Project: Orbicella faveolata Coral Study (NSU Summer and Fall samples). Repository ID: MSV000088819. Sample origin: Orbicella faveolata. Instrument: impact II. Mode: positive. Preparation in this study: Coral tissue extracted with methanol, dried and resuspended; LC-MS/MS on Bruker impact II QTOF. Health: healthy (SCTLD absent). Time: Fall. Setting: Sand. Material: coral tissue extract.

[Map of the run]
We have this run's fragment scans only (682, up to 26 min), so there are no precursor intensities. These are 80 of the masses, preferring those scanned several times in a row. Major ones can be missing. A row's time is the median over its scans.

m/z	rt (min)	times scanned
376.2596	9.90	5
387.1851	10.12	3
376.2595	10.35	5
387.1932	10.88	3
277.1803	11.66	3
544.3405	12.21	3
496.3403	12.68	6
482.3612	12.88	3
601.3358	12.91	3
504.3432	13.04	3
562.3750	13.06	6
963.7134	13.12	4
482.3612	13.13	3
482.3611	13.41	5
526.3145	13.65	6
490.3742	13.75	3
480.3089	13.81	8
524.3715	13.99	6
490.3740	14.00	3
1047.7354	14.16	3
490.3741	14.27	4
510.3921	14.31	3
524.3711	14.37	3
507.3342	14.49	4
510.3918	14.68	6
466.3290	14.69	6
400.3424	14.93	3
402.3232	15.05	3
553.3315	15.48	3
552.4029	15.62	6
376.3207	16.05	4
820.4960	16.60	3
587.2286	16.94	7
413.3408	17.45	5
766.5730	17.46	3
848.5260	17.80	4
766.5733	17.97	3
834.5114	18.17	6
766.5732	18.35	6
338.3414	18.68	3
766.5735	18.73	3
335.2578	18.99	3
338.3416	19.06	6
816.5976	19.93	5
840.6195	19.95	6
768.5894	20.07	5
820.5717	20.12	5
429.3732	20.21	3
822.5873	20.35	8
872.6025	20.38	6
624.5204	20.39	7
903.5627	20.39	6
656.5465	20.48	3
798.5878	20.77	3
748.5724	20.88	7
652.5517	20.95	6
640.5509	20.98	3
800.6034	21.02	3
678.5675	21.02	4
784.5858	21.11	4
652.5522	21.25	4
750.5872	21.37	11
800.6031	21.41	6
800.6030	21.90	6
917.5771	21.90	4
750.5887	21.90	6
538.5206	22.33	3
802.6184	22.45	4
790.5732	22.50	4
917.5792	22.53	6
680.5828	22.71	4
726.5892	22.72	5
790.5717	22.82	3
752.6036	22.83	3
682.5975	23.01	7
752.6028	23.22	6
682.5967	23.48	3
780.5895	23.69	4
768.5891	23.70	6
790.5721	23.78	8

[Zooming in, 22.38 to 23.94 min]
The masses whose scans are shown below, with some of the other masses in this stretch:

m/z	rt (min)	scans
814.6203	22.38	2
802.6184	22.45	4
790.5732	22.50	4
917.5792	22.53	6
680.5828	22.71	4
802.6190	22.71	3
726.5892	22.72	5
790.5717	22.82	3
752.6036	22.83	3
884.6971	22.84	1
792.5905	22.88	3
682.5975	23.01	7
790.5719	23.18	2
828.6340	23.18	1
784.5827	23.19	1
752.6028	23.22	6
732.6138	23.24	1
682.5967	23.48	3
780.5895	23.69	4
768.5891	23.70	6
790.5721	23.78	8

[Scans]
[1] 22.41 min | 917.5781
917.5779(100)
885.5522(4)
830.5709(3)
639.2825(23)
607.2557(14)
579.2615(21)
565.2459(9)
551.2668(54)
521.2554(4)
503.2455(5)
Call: Tentative composition C56H77N4O7+. Estimated probability 0.63.
Structure candidates for C56H76N4O7 [M+H]+, most likely first:
38% C=Cc1c(C)c2cc3nc(c4c5nc(cc6[nH]c(cc1[nH]2)c(C)c6CC)C(C)=C5C(=O)OC4(OC)C(=O)OC)C(CCC(=O)OCC=C(C)CCCC(C)CCCC(C)CCCC(C)C)C3C
3% C=Cc1c2[nH]c(c1C)C=C1N=C(C(=C(O)C(=O)OC)C3=NC(=CC4=NC(=C2)C(C)=C4CC)C(C)=C3C(=O)OC)C(CCC(=O)OCC=C(C)CCCC(C)CCCC(C)CCCC(C)C)C1C
59% other
Fragment ions:
917.5779 C56H77N4O7+ (precursor)
885.5522 C55H73N4O6+ loss of CH4O
639.2825 C36H39N4O7+
607.2557 C35H35N4O6+
579.2615 C34H35N4O5+
565.2459 C33H33N4O5+
551.2668 C33H35N4O4+

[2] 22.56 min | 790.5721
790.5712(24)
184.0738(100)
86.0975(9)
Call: Composition C46H81NO7P+; not identified further. Estimated probability 0.90. Likely class: Glycerophospholipids. This scan alone may not settle the call.
Fragment ions:
790.5712 C46H81NO7P+ (precursor)
86.0975 C5H12N+

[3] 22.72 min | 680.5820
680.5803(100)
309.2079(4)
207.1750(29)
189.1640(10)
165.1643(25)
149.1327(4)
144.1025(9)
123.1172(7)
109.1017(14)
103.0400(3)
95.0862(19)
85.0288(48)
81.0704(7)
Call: Tentative formulas, best first: C41H78NO6+ 0.81. Assuming C41H78NO6+: fragment formulas: 309.2079 C18H29O4+, 207.1750 C14H23O+, 189.1640 C14H21+, 165.1643 C12H21+, 149.1327 C11H17+, 123.1172 C9H15+, 109.1017 C8H13+, 103.0400 C4H7O3+, 95.0862 C7H11+, 85.0288 C4H5O2+, 81.0704 C6H9+.

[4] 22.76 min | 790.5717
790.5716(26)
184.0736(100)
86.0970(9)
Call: Tentative composition C46H81NO7P+. Estimated probability 0.90. Likely class: Glycerophospholipids.
Fragment ions:
790.5716 C46H81NO7P+ (precursor)
86.0970 C5H12N+

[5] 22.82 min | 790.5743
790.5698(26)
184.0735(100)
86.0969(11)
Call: Tentative composition C46H81NO7P+. Estimated probability 0.89. Likely class: Glycerophospholipids. This scan alone may not settle the call.
Fragment ions:
790.5698 C46H81NO7P+ (precursor)
86.0969 C5H12N+

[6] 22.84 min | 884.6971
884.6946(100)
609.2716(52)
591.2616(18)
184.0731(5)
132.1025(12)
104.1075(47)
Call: By mass alone: 132.1025 C6H14NO2+, 104.1075 C5H14NO+.

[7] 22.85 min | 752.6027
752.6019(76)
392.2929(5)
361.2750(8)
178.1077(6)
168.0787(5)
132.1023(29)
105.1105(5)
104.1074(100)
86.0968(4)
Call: Tentative composition C44H82NO8+.
Fragment ions:
752.6019 C44H82NO8+ (precursor)
361.2750 C23H37O3+
178.1077 C7H16NO4+
132.1023 C6H14NO2+
104.1074 C5H14NO+

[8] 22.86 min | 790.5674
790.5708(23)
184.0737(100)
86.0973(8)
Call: Tentative composition C44H82NNaO7P+. This ion alone may not settle the call. Estimated probability 0.78.
Fragment ions:
790.5708 C44H82NNaO7P+ (precursor)
86.0973 C5H12N+

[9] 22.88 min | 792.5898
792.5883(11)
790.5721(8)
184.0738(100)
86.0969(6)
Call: Ion C46H83NO7P+, likely [M+H]+ of C46H82NO7P; structure open. Estimated probability 0.91. Likely class: Glycerophospholipids.
Fragment ions:
792.5883 C46H83NO7P+ (precursor)
86.0969 C5H12N+

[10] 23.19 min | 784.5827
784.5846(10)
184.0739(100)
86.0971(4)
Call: Ion C44H83NO8P+, likely [M+H]+ of C44H82NO8P; structure open. Estimated probability 0.87. Likely class: Glycerophospholipids. This scan alone may not settle the call.

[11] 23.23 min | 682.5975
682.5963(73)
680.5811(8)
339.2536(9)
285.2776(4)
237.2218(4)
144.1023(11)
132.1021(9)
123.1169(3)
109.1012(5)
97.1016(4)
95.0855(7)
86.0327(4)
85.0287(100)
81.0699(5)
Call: Tentative formulas, best first: C41H80NO6+ 0.82. Assuming C41H80NO6+: assigned ions: 339.2536 C20H35O4+, 109.1012 C8H13+, 95.0855 C7H11+, 85.0287 C4H5O2+, 81.0699 C6H9+.

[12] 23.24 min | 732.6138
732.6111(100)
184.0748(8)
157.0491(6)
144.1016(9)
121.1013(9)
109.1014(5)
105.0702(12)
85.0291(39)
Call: By mass alone: 121.1013 C9H13+, 109.1014 C8H13+, 105.0702 C8H9+, 85.0291 C4H5O2+.

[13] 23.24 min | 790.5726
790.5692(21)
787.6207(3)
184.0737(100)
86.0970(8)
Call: Ion C46H81NO7P+, likely [M+H]+ of C46H80NO7P; structure open. Estimated probability 0.76. Likely class: Glycerophospholipids.
Fragment ions:
790.5692 C46H81NO7P+ (precursor)
86.0970 C5H12N+

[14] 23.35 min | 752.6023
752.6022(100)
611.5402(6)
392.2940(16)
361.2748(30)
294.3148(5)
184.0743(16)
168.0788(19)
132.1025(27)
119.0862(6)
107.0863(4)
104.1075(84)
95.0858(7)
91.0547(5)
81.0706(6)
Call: Tentative composition C44H82NO8+.
Fragment ions:
752.6022 C44H82NO8+ (precursor)
611.5402 C41H71O3+
392.2940 C27H38NO+
361.2748 C23H37O3+
294.3148 C20H40N+
168.0788 C9H12O3+•
132.1025 C6H14NO2+
119.0862 C9H11+
107.0863 C8H11+
104.1075 C5H14NO+
95.0858 C7H11+
91.0547 C7H7+
81.0706 C6H9+

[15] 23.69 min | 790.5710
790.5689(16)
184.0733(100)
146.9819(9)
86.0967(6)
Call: Tentative composition C44H82NNaO7P+. Estimated probability 0.74. Likely class: Glycerophospholipids.
Fragment ions:
790.5689 C44H82NNaO7P+ (precursor)
146.9819 C2H5NaO4P+
86.0967 C5H12N+

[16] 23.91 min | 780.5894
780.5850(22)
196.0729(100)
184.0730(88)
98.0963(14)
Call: Tentative composition C45H83NO7P+.
Fragment ions:
780.5850 C45H83NO7P+ (precursor)
196.0729 C6H15NO4P+
98.0963 C6H12N+

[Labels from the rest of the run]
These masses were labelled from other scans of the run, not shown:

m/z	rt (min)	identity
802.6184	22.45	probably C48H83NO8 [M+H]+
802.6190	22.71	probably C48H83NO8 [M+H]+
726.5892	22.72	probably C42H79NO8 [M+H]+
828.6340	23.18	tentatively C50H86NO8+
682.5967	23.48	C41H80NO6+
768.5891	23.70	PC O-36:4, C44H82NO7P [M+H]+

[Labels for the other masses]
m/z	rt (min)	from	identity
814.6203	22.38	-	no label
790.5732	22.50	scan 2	probably C46H81NO7P+
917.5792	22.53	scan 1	tentatively C56H77N4O7+
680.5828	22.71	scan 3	no label
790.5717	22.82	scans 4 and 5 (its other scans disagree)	tentatively C46H81NO7P+
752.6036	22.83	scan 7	tentatively C44H82NO8+
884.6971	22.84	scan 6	no label
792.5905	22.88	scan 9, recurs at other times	probably C46H82NO7P [M+H]+ (perhaps background, or a peak's tail)
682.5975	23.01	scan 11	no label
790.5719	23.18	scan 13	probably C46H80NO7P [M+H]+
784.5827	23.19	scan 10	probably C44H82NO8P [M+H]+
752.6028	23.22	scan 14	tentatively C44H82NO8+
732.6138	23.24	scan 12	no label
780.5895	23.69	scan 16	tentatively C45H83NO7P+
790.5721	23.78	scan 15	tentatively C44H82NNaO7P+